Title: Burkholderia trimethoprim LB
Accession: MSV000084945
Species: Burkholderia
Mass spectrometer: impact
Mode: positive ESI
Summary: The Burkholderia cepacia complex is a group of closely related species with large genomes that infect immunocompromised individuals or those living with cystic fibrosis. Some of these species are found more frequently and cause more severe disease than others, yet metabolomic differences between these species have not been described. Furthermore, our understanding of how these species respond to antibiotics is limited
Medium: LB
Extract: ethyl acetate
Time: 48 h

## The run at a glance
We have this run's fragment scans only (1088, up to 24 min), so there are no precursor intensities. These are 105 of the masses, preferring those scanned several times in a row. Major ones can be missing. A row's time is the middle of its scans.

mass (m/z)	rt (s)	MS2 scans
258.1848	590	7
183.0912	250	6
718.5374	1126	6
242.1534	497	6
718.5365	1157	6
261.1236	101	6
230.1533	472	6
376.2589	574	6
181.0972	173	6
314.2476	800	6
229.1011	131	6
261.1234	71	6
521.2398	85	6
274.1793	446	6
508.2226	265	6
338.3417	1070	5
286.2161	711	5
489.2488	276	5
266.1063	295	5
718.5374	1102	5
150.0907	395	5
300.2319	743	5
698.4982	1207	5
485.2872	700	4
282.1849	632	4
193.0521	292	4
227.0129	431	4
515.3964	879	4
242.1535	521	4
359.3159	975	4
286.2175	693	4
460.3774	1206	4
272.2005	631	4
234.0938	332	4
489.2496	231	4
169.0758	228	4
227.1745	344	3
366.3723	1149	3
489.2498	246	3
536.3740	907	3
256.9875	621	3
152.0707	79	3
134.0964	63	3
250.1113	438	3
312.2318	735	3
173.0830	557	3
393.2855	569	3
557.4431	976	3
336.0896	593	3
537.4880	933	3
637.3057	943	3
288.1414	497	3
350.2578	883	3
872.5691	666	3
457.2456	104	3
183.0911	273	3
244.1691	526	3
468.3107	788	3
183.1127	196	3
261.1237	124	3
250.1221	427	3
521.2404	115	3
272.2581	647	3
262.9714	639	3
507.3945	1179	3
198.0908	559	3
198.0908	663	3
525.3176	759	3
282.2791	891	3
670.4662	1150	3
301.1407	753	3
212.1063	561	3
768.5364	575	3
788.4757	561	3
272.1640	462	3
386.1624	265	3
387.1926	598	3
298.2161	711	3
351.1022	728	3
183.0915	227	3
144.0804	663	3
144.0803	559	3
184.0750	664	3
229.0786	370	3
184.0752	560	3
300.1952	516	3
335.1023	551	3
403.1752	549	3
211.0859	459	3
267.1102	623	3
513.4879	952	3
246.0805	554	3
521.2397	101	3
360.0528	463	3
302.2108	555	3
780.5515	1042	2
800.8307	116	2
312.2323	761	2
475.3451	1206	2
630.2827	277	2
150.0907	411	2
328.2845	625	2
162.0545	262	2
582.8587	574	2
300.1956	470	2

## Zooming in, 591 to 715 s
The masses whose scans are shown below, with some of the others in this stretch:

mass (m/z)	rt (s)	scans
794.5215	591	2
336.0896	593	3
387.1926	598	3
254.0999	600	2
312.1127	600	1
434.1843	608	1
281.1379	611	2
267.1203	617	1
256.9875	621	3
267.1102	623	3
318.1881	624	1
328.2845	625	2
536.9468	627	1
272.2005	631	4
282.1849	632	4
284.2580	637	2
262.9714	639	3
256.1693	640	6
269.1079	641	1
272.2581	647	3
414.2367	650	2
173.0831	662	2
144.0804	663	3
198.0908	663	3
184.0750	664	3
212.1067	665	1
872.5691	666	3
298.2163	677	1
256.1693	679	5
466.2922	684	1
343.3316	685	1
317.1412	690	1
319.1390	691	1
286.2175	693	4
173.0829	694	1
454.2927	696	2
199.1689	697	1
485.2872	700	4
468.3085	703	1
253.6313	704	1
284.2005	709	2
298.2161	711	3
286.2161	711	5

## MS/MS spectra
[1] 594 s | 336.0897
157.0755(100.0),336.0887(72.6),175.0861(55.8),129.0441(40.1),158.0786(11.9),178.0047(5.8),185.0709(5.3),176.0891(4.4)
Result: Ion formula probably C19H15ClN3O+. Confidence 0.53.
Annotated peaks:
- m/z 129.0441 C8H5N2+
- m/z 157.0755 C10H9N2+
- m/z 175.0861 C10H11N2O+
- m/z 178.0047 C9H5ClNO+
- m/z 185.0709 C11H9N2O+
- m/z 336.0887 C19H15ClN3O+ (precursor)

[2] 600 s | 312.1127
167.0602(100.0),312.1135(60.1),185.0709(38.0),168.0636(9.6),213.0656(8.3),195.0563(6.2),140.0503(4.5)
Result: C20H14N3O+; most likely C20H13N3O as [M+H]+. No structure assigned. Confidence 0.99.
Annotated peaks:
- m/z 167.0602 C11H7N2+
- m/z 185.0709 C11H9N2O+
- m/z 312.1135 C20H14N3O+ (precursor)
Chance of each structure for C20H13N3O [M+H]+:
- 0.50 (1H-Indol-3-yl)(9H-pyrido[3,4-b]indol-1-yl)methanone, O=C(c1c[nH]c2ccccc12)c1nccc2c1[nH]c1ccccc12
- 0.12 Marinoquinoline F, O=C(c1c[nH]c2ccccc12)c1nc2ccccc2c2cc[nH]c12
- 0.38 other

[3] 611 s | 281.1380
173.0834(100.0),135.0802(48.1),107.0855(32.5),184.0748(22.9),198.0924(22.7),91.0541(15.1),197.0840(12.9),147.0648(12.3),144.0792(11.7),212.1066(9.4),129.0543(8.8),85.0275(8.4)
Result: The ion is C15H21O5+. This scan alone may not settle the call.

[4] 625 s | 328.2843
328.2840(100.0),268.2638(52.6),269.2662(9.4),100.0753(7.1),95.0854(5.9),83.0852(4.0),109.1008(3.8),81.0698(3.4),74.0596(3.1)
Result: The ion is C19H38NO3+. Confidence 1.00.
Annotated peaks:
- m/z 74.0596 C3H8NO+
- m/z 81.0698 C6H9+
- m/z 83.0852 C6H11+
- m/z 95.0854 C7H11+
- m/z 100.0753 C5H10NO+
- m/z 109.1008 C8H13+
- m/z 268.2638 C17H34NO+ loss of C2H4O2
- m/z 328.2840 C19H38NO3+ (precursor)

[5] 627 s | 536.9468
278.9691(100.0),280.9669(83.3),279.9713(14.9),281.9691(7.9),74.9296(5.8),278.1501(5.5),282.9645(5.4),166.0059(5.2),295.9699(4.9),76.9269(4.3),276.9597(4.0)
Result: Reads as inorganic or metal-containing ion. Confidence 0.80.

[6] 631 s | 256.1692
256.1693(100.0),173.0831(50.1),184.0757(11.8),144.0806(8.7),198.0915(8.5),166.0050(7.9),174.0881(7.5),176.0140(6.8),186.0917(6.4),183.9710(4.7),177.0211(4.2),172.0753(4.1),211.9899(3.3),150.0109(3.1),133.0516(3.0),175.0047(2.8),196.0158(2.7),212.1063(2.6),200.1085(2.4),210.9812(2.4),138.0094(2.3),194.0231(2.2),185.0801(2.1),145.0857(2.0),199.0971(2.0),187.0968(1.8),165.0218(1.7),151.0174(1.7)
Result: The ion is C17H22NO+. Confidence 1.00.
Annotated peaks:
- m/z 144.0806 C10H10N+
- m/z 172.0753 C11H10NO+ loss of C6H12
- m/z 173.0831 C11H11NO+•
- m/z 184.0757 C12H10NO+ loss of C5H12
- m/z 186.0917 C12H12NO+ loss of C5H10
- m/z 198.0915 C13H12NO+ loss of C4H10
- m/z 212.1063 C14H14NO+ loss of C3H8
- m/z 256.1693 C17H22NO+ (precursor)

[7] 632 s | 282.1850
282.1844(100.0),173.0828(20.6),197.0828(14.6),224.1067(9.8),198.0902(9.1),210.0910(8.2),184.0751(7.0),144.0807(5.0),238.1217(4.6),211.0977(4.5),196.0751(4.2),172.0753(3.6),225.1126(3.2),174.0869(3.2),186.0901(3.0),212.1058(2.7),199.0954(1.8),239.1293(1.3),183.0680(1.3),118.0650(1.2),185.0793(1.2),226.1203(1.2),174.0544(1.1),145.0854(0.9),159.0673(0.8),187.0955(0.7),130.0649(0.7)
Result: Formula C19H23NO ([M+H]+), rings plus double bonds: 9. No structure assigned.
Annotated peaks:
- m/z 118.0650 C8H8N+
- m/z 144.0807 C10H10N+
- m/z 172.0753 C11H10NO+
- m/z 173.0828 C11H11NO+•
- m/z 184.0751 C12H10NO+ loss of C7H14
- m/z 186.0901 C12H12NO+ loss of C7H12
- m/z 196.0751 C13H10NO+ loss of C6H14
- m/z 197.0828 C13H11NO+•
- m/z 198.0902 C13H12NO+ loss of C6H12
- m/z 210.0910 C14H12NO+ loss of C5H12
- m/z 211.0977 C14H13NO+•
- m/z 212.1058 C14H14NO+ loss of C5H10
- m/z 224.1067 C15H14NO+ loss of C4H10
- m/z 238.1217 C16H16NO+ loss of C3H8
- m/z 282.1844 C19H24NO+ (precursor)

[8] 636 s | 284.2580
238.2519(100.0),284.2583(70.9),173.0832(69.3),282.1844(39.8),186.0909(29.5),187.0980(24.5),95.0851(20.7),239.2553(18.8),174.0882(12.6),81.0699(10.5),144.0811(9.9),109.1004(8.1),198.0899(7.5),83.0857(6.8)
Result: C17H34NO2+; most likely C17H33NO2 as [M+H]+. No structure assigned.

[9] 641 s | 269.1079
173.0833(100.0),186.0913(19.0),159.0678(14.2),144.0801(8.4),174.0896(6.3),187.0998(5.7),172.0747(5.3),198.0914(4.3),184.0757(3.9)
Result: Small ions: 144.0801 C10H10N+. Tentative formulas, best first: C16H14FN2O+ 0.10.

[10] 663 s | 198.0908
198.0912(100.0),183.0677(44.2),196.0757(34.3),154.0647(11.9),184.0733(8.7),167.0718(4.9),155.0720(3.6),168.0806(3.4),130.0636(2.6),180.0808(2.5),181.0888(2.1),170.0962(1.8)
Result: The ion is C13H12NO+. Confidence 1.00.
Annotated peaks:
- m/z 154.0647 C11H8N+ loss of C2H4O
- m/z 167.0718 C12H9N+•
- m/z 168.0806 C12H10N+ loss of CH2O
- m/z 170.0962 C12H12N+ loss of CO
- m/z 180.0808 C13H10N+ loss of H2O
- m/z 183.0677 C12H9NO+•
- m/z 198.0912 C13H12NO+ (precursor)

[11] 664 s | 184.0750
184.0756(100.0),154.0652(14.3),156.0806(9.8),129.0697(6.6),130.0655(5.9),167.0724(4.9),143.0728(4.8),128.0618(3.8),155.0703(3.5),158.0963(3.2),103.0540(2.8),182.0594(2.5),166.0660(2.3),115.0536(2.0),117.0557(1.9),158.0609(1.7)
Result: The ion is C12H10NO+. Confidence 1.00.
Annotated peaks:
- m/z 103.0540 C8H7+ loss of C4H3NO
- m/z 115.0536 C9H7+ loss of C3H3NO
- m/z 128.0618 C10H8+•
- m/z 129.0697 C10H9+ loss of C2HNO
- m/z 130.0655 C9H8N+ loss of C3H2O
- m/z 143.0728 C10H9N+•
- m/z 154.0652 C11H8N+ loss of CH2O
- m/z 156.0806 C11H10N+ loss of CO
- m/z 167.0724 C12H9N+•
- m/z 184.0756 C12H10NO+ (precursor)

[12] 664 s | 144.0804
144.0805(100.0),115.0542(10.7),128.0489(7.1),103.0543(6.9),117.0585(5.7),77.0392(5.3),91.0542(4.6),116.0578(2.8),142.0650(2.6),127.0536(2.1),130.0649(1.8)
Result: The ion is C10H10N+. Confidence 1.00.
Annotated peaks:
- m/z 77.0392 C6H5+ loss of C4H5N
- m/z 91.0542 C7H7+ loss of C3H3N
- m/z 103.0543 C8H7+ loss of C2H3N
- m/z 115.0542 C9H7+ loss of CH3N
- m/z 127.0536 C10H7+ loss of NH3
- m/z 128.0489 C9H6N+ loss of CH4
- m/z 130.0649 C9H8N+ loss of CH2
- m/z 144.0805 C10H10N+ (precursor)

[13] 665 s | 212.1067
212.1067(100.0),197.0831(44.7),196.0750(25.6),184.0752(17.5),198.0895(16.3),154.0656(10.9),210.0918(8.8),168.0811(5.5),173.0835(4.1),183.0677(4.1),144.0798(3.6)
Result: Level 4: C14H13NO | [M+H]+.
Annotated peaks:
- m/z 144.0798 C10H10N+ loss of C4H4O
- m/z 154.0656 C11H8N+ loss of C3H6O
- m/z 168.0811 C12H10N+ loss of C2H4O
- m/z 184.0752 C12H10NO+ loss of C2H4
- m/z 196.0750 C13H10NO+ loss of CH4
- m/z 197.0831 C13H11NO+•
- m/z 212.1067 C14H14NO+ (precursor)

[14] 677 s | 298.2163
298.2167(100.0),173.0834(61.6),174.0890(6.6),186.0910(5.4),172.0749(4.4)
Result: C20H28NO+; most likely C20H27NO as [M+H]+. No structure assigned. Confidence 0.81.
Annotated peaks:
- m/z 172.0749 C11H10NO+
- m/z 173.0834 C11H11NO+•
- m/z 186.0910 C12H12NO+
- m/z 298.2167 C20H28NO+ (precursor)

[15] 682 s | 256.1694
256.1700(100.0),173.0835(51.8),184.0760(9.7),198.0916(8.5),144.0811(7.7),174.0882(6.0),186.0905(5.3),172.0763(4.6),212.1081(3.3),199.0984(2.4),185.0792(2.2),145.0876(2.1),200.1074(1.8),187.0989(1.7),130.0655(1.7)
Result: The ion is C17H22NO+. Confidence 1.00.
Annotated peaks:
- m/z 144.0811 C10H10N+
- m/z 172.0763 C11H10NO+ loss of C6H12
- m/z 173.0835 C11H11NO+•
- m/z 184.0760 C12H10NO+ loss of C5H12
- m/z 186.0905 C12H12NO+ loss of C5H10
- m/z 198.0916 C13H12NO+ loss of C4H10
- m/z 256.1700 C17H22NO+ (precursor)

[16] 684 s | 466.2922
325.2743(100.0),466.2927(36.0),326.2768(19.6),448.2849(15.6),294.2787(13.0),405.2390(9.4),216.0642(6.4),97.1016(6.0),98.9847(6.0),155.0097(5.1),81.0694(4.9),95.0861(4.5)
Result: [M+H]+ of LPE 17:1, C22H44NO7P (rule-based lipid annotation).
Annotated peaks:
- m/z 81.0694 C6H9+
- m/z 95.0861 C7H11+
- m/z 97.1016 C7H13+
- m/z 98.9847 H4O4P+
- m/z 155.0097 C3H8O5P+
- m/z 294.2787 C19H36NO+
- m/z 325.2743 C20H37O3+
- m/z 405.2390 C20H38O6P+ loss of C2H7NO
- m/z 466.2927 C22H45NO7P+ (precursor)

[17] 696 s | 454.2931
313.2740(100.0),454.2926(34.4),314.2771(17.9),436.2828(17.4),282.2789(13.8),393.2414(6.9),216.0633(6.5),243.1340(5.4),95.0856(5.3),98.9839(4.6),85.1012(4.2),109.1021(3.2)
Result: Level 3: LPE 16:0 | C21H44NO7P | [M+H]+.
Annotated peaks:
- m/z 85.1012 C6H13+
- m/z 95.0856 C7H11+
- m/z 98.9839 H4O4P+
- m/z 216.0633 C5H15NO6P+
- m/z 243.1340 C9H24O5P+
- m/z 282.2789 C18H36NO+
- m/z 313.2740 C19H37O3+
- m/z 393.2414 C19H38O6P+ loss of C2H7NO
- m/z 436.2828 C21H43NO6P+ loss of H2O
- m/z 454.2926 C21H45NO7P+ (precursor)

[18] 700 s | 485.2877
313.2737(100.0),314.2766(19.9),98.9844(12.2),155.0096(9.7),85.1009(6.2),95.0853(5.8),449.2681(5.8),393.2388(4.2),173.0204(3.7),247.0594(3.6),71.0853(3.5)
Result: C22H45O9P, [M+H]+: LPG 16:0 or an isomer (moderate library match). Branching and the place of the chain on the backbone are not determined.
Annotated peaks:
- m/z 155.0096 C3H8O5P+
- m/z 173.0204 C3H10O6P+
- m/z 313.2737 C19H37O3+

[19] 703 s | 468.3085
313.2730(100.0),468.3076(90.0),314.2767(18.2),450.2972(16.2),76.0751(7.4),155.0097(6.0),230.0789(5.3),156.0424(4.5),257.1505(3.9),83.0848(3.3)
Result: The ion is C22H47NO7P+. Confidence 0.99. Likely class: Glycerophospholipids.
Annotated peaks:
- m/z 76.0751 C3H10NO+
- m/z 155.0097 C3H8O5P+
- m/z 156.0424 C3H11NO4P+
- m/z 230.0789 C6H17NO6P+
- m/z 313.2730 C19H37O3+
- m/z 450.2972 C22H45NO6P+ loss of H2O
- m/z 468.3076 C22H47NO7P+ (precursor)

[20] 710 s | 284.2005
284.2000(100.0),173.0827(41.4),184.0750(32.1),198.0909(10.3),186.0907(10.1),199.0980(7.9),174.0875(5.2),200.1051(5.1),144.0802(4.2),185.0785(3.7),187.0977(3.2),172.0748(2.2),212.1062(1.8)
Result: Level 4: C19H25NO | [M+H]+.
Annotated peaks:
- m/z 144.0802 C10H10N+
- m/z 172.0748 C11H10NO+
- m/z 173.0827 C11H11NO+•
- m/z 184.0750 C12H10NO+
- m/z 186.0907 C12H12NO+ loss of C7H14
- m/z 198.0909 C13H12NO+ loss of C6H14
- m/z 199.0980 C13H13NO+•
- m/z 212.1062 C14H14NO+ loss of C5H12
- m/z 284.2000 C19H26NO+ (precursor)

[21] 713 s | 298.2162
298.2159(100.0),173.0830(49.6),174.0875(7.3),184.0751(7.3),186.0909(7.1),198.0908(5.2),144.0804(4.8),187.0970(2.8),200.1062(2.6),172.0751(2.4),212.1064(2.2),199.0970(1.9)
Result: C20H28NO+; most likely C20H27NO as [M+H]+. No structure assigned. Confidence 0.97.
Annotated peaks:
- m/z 144.0804 C10H10N+
- m/z 172.0751 C11H10NO+
- m/z 173.0830 C11H11NO+•
- m/z 184.0751 C12H10NO+
- m/z 186.0909 C12H12NO+
- m/z 198.0908 C13H12NO+
- m/z 200.1062 C13H14NO+ loss of C7H14
- m/z 212.1064 C14H14NO+ loss of C6H14
- m/z 298.2159 C20H28NO+ (precursor)
Chance of each structure for C20H27NO [M+H]+:
- 0.08 2-dec-2-enyl-3-methyl-1H-quinolin-4-one, CCCCCCCC=CCc1[nH]c2ccccc2c(=O)c1C (in silico)
- 0.07 3-ethyl-2-non-2-enyl-1H-quinolin-4-one, CCCCCCC=CCc1[nH]c2ccccc2c(=O)c1CC
- 0.04 1,3-dimethyl-2-[(E)-non-2-enyl]quinolin-4-one, CCCCCCC=CCc1c(C)c(=O)c2ccccc2n1C
- 0.81 other

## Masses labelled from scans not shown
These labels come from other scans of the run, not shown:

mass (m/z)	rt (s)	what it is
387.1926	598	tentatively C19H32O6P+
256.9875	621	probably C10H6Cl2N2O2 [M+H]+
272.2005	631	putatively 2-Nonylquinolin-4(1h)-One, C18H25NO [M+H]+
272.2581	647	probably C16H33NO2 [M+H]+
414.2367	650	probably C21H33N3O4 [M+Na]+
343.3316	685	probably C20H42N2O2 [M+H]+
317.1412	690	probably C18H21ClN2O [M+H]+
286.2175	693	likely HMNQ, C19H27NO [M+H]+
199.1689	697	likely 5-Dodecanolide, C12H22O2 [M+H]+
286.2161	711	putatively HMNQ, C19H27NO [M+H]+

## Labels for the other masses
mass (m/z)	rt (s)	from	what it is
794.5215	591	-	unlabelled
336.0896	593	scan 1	tentatively C19H15ClN3O+
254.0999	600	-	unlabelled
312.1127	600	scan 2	probably C20H13N3O [M+H]+
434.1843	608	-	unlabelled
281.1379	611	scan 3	probably C15H21O5+
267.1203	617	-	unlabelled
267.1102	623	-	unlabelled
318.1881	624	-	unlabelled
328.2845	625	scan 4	C19H38NO3+
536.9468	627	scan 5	probably an inorganic or metal-containing ion
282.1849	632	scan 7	probably C19H23NO [M+H]+
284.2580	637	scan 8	probably C17H33NO2 [M+H]+
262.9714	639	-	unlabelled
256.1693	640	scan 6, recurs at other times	C17H22NO+ (perhaps background, or a peak's tail)
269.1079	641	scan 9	unlabelled
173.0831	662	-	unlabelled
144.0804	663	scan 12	C10H10N+
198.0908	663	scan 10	C13H12NO+
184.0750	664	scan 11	C12H10NO+
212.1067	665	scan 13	probably C14H13NO [M+H]+
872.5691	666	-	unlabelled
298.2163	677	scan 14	probably C20H27NO [M+H]+
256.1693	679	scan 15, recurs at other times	C17H22NO+ (perhaps background, or a peak's tail)
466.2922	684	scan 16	LPE 17:1, C22H44NO7P [M+H]+
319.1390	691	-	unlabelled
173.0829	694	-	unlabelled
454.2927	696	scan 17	LPE 16:0, C21H44NO7P [M+H]+
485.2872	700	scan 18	tentatively LPG 16:0 or an isomer, C22H45O9P [M+H]+
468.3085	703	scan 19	C22H47NO7P+
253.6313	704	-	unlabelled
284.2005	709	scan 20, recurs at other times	probably C19H25NO [M+H]+ (perhaps background, or a peak's tail)
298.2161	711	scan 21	probably C20H27NO [M+H]+